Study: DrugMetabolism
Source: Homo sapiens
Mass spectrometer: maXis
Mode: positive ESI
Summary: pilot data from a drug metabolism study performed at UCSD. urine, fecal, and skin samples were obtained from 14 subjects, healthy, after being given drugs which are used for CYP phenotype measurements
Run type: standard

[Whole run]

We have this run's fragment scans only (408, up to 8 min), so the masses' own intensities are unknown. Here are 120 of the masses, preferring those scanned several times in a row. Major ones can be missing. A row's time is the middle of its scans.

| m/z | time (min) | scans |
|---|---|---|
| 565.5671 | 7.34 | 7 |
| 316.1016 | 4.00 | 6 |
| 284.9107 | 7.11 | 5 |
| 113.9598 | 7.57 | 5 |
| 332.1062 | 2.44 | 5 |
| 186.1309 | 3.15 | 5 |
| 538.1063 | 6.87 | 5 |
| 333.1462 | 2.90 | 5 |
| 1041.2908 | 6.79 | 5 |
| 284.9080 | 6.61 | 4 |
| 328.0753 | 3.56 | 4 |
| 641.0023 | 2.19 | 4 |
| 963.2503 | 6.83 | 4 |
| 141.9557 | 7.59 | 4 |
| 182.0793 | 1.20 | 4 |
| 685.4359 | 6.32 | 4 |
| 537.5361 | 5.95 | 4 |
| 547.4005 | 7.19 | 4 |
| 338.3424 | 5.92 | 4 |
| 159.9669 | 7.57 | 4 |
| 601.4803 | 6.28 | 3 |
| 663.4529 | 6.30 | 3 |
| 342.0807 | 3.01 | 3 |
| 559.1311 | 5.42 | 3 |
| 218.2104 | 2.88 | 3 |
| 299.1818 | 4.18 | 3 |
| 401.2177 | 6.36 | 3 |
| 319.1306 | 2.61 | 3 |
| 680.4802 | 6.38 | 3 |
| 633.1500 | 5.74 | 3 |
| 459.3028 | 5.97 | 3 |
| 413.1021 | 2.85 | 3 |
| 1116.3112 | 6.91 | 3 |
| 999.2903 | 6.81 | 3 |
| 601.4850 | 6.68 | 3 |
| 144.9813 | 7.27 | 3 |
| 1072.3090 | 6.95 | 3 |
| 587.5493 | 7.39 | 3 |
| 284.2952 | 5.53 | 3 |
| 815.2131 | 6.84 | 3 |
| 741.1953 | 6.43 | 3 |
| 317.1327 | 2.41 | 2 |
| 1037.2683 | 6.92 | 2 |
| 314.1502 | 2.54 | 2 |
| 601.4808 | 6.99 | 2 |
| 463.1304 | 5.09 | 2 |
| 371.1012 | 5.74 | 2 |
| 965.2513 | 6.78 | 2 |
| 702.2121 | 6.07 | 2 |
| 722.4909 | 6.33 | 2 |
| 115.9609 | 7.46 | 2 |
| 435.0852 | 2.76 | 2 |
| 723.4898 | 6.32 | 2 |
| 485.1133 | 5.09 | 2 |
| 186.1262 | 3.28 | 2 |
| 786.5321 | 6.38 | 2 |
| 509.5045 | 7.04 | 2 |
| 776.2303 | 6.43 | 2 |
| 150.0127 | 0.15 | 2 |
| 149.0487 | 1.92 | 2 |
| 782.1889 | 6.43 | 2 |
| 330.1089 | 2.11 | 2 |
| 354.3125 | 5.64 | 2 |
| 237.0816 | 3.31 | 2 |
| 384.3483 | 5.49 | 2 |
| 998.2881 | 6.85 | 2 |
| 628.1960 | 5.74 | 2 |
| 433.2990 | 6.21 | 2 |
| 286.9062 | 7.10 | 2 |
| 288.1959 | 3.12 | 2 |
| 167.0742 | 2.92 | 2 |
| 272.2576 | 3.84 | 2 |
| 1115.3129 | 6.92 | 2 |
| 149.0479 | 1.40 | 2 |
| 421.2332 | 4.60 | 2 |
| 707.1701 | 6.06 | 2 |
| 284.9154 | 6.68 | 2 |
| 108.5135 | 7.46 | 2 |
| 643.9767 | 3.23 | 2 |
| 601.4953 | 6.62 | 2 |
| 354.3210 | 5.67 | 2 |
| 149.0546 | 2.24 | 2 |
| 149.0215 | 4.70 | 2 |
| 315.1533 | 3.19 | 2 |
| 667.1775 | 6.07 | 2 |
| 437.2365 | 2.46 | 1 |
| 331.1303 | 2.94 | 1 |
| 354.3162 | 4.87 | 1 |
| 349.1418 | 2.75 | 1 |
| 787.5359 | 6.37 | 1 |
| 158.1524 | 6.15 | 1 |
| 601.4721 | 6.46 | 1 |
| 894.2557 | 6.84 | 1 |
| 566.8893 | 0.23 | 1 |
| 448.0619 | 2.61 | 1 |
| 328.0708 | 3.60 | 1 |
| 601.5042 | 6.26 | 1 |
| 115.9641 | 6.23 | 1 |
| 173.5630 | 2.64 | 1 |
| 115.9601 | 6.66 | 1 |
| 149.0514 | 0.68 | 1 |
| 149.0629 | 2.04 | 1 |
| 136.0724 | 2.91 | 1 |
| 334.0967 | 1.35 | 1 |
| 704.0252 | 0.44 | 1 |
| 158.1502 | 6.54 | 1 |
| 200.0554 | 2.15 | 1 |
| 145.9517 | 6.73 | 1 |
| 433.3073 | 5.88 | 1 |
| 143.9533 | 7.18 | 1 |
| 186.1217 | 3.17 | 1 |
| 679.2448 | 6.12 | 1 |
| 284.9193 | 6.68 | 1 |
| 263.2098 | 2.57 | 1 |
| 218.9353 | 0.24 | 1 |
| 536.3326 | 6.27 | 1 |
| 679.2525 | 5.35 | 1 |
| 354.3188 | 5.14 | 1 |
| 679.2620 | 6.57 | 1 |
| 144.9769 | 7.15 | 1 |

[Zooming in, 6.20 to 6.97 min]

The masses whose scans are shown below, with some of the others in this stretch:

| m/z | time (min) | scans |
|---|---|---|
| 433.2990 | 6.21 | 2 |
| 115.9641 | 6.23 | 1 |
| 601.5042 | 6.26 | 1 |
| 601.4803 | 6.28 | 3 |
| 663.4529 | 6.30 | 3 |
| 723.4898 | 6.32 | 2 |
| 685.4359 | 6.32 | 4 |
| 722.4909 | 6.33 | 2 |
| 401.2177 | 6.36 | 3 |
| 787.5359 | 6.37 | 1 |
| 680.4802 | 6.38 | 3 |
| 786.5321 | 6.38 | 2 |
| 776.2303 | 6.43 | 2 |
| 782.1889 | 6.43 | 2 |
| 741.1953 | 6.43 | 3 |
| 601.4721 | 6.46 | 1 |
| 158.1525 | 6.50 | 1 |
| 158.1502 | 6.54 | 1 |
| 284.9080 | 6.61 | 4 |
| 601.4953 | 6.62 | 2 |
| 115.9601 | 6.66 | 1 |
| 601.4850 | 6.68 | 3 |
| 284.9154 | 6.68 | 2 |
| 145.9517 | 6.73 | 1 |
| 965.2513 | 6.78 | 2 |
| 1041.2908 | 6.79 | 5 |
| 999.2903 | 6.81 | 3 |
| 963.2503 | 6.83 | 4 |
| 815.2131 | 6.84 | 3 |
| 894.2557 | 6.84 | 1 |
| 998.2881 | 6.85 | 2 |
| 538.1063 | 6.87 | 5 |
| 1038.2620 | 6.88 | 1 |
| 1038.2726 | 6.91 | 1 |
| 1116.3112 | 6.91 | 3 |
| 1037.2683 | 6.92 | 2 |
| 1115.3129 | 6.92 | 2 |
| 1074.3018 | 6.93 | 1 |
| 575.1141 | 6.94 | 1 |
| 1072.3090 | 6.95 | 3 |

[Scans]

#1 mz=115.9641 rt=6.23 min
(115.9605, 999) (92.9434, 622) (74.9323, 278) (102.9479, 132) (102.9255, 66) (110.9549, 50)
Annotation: Reads as inorganic or metal-containing ion. A better scan would help confirm this. Estimated probability 0.77.

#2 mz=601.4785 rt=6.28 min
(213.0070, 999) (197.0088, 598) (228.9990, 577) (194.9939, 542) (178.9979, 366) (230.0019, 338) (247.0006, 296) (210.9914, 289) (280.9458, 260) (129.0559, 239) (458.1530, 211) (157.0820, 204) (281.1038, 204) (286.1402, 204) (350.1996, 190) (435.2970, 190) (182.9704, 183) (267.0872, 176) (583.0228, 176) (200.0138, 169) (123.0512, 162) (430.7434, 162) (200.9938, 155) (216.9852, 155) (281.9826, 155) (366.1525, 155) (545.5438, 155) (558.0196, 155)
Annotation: Best ion formula, uncertain: C36H66NaO5+. This ion alone may not settle the call.

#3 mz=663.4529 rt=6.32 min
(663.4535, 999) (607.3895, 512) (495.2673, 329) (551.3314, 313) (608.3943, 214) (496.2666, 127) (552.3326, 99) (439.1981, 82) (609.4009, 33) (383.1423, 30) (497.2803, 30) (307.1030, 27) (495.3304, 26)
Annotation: Peaks explained: 609.4009 C38H58O4P+, 607.3895 C38H56O4P+, 551.3314 C34H48O4P+, 495.2673 C30H40O4P+, 383.1423 C22H24O4P+. Level 2: Tris(2,4-di-tert-butylphenyl)phosphate | C42H63O4P | [M+H]+ | C(C)(C)(C)c1ccc(OP(=O)(Oc2ccc(C(C)(C)C)cc2C(C)(C)C)Oc2ccc(C(C)(C)C)cc2C(C)(C)C)c(C(C)(C)C)c1. Compound class: Organic phosphoric acids and derivatives.

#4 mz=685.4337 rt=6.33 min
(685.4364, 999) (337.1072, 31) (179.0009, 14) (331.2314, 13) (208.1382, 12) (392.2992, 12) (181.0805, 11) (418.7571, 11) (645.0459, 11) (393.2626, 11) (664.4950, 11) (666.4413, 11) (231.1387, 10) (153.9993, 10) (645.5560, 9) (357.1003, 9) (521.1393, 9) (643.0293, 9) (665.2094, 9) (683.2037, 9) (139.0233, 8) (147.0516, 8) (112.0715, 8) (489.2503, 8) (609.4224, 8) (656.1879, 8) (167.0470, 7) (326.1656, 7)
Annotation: Comes out with scan 3, and together they fit one molecule, C42H63O4P, as [M+H]+ there and [M+Na]+ here. So this ion is probably C42H63NaO4P+.

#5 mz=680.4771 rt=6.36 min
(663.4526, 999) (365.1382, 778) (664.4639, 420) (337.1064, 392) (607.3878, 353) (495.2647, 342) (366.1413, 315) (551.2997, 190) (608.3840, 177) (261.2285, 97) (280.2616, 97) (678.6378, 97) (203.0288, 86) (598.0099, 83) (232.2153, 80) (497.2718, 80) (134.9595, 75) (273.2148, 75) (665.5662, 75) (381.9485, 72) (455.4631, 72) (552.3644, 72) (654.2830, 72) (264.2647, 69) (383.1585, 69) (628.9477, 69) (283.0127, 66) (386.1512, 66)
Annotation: Elutes with scan 3, and together they fit one molecule, C42H63O4P, as [M+H]+ there and [M+NH4]+ here. Mass differences fit NH3 to 663.4526. Likely Tris(2,4-di-tert-butylphenyl)phosphate, CC(C)(C)c1ccc(OP(=O)(Oc2ccc(C(C)(C)C)cc2C(C)(C)C)Oc2ccc(C(C)(C)C)cc2C(C)(C)C)c(C(C)(C)C)c1 (C42H63O4P, [M+NH4]+). Estimated probability 0.73. Class: Organic phosphoric acids and derivatives. A better scan would help confirm this.
Possible structures for C42H63O4P [M+NH4]+ (probability): Tris(2,4-di-tert-butylphenyl)phosphate, CC(C)(C)c1ccc(OP(=O)(Oc2ccc(C(C)(C)C)cc2C(C)(C)C)Oc2ccc(C(C)(C)C)cc2C(C)(C)C)c(C(C)(C)C)c1 0.73; not listed 0.27

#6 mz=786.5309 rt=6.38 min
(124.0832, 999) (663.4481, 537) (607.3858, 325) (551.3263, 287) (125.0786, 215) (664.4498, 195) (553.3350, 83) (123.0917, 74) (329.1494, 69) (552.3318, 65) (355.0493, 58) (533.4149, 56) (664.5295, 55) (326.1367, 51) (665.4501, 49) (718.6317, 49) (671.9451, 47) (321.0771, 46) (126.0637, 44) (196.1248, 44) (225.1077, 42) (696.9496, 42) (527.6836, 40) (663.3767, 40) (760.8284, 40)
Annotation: Best ion formula, uncertain: C42H77NO10P+. A better scan would help confirm this.

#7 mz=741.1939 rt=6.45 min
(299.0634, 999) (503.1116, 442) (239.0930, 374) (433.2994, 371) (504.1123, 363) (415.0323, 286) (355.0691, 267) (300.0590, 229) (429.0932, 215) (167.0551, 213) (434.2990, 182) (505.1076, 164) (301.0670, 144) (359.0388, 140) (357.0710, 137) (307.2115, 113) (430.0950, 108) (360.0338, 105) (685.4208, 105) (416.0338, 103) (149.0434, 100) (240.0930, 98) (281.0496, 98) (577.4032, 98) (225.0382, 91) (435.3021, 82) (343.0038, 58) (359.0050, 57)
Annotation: Reads as siloxane background ion. Estimated probability 0.95.

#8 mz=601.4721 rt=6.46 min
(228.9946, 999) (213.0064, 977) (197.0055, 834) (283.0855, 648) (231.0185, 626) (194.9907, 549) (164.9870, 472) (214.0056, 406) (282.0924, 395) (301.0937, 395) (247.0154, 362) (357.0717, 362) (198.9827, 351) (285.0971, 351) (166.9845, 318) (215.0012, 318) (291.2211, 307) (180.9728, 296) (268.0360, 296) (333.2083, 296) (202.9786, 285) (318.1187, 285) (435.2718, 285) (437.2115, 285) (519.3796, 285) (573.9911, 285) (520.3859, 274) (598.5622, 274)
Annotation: Best ion formula, uncertain: C38H63O5+. The selected precursor is its M+2 isotope peak.

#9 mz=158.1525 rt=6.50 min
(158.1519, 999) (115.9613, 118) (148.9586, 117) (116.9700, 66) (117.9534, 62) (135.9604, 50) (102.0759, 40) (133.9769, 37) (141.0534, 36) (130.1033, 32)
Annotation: Reads as inorganic or metal-containing ion. A better scan would help confirm this. Estimated probability 0.70.

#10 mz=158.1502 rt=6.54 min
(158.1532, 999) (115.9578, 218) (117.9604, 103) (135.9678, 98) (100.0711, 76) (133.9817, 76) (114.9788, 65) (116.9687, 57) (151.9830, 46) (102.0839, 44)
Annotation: Reads as inorganic or metal-containing ion. A better scan would help confirm this. Estimated probability 0.74.

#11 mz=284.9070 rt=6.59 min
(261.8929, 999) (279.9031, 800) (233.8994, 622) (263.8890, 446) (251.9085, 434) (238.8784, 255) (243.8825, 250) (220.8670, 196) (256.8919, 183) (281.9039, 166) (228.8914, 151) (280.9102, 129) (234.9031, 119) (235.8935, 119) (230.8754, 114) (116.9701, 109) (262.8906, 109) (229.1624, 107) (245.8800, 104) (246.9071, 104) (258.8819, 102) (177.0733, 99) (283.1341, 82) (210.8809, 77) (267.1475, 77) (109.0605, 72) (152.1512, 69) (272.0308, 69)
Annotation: Reads as inorganic or metal-containing ion. Estimated probability 0.80.

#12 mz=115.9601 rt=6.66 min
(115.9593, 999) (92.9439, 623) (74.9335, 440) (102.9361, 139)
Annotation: Reads as inorganic or metal-containing ion. Estimated probability 0.80.

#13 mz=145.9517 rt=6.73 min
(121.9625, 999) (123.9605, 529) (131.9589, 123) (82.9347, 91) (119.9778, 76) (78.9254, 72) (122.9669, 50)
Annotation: Reads as inorganic or metal-containing ion. Estimated probability 0.80.

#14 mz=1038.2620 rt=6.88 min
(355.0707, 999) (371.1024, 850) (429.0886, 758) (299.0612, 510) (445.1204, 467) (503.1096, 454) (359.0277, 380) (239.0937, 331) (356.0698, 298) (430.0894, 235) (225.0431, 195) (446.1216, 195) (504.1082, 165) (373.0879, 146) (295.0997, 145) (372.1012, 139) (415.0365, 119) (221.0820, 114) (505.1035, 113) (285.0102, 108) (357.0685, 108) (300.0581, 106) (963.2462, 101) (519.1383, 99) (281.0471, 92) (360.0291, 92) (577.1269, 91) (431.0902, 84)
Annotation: Reads as siloxane background ion. Estimated probability 0.95.

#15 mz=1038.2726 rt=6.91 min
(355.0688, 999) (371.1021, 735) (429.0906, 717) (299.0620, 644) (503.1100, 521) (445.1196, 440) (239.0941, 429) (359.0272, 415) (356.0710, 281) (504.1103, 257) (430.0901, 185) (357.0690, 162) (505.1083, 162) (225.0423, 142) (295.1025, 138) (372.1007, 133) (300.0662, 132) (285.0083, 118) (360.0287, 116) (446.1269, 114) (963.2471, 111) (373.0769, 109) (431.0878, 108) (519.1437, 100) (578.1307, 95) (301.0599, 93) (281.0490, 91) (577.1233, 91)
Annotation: Reads as siloxane background ion. Estimated probability 0.95.

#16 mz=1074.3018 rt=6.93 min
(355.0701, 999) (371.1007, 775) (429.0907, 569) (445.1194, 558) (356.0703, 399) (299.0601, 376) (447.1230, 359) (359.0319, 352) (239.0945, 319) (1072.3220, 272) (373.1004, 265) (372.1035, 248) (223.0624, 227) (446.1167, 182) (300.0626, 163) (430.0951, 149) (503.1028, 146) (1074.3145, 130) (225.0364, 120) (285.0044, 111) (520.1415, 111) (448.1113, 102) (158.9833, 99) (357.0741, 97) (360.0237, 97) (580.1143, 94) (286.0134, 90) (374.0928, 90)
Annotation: Reads as siloxane background ion. A better scan would help confirm this. Estimated probability 0.93.

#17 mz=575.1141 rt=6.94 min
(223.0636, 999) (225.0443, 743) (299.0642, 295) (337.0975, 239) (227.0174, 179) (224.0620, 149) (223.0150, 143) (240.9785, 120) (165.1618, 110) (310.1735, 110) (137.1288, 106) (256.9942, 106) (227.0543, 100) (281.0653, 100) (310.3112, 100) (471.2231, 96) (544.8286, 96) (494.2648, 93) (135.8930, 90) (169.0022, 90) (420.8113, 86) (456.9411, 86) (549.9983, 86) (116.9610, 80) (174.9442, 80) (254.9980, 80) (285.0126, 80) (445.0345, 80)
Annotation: Ranked ion formulas (unconfirmed): C21H29NaO15P+, score 0.09. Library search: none.

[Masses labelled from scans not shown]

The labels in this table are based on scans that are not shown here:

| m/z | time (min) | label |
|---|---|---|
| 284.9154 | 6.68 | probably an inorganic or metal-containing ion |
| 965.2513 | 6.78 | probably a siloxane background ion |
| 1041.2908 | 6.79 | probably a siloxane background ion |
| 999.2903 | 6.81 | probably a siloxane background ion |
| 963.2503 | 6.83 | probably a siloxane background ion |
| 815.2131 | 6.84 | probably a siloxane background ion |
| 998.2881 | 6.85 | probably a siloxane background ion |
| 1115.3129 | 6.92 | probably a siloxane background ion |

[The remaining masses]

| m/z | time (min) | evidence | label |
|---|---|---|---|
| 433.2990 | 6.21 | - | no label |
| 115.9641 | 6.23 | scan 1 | probably an inorganic or metal-containing ion |
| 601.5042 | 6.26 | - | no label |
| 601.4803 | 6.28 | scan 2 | tentatively C36H66NaO5+ |
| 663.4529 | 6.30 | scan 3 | putatively Tris(2,4-di-tert-butylphenyl)phosphate, C42H63O4P [M+H]+, usually a lab contaminant |
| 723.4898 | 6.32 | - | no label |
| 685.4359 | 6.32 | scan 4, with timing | probably [M+Na]+ of the molecule that gives 663.4529 (putatively Tris(2,4-di-tert-butylphenyl)phosphate), usually a lab contaminant |
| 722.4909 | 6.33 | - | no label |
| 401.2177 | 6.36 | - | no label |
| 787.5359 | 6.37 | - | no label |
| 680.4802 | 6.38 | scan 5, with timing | probably [M+NH4]+ of the molecule that gives 663.4529 (putatively Tris(2,4-di-tert-butylphenyl)phosphate), usually a lab contaminant |
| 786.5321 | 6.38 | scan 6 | tentatively C42H77NO10P+ |
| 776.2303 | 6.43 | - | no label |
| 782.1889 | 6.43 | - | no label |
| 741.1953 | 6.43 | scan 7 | probably a siloxane background ion |
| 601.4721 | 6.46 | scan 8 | perhaps an isotope peak of C38H63O5+ |
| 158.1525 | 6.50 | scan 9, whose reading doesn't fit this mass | no label |
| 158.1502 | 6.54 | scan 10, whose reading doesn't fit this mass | no label |
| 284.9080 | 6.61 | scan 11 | probably an inorganic or metal-containing ion |
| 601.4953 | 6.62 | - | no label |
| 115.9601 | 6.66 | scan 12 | probably an inorganic or metal-containing ion |
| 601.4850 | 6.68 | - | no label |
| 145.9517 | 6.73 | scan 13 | probably an inorganic or metal-containing ion |
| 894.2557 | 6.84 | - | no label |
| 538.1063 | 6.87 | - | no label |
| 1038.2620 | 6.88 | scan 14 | probably a siloxane background ion |
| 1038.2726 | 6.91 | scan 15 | probably a siloxane background ion |
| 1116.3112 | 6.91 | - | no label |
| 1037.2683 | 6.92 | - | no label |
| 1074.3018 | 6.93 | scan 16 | probably a siloxane background ion |
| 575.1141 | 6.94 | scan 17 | no label |
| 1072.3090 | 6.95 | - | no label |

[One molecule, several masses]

- At 6.30 min, 3 masses probably come from one molecule, putatively Tris(2,4-di-tert-butylphenyl)phosphate (C42H63O4P), usually a lab contaminant: 663.4529 [M+H]+, 685.4359 [M+Na]+ and 680.4802 [M+NH4]+.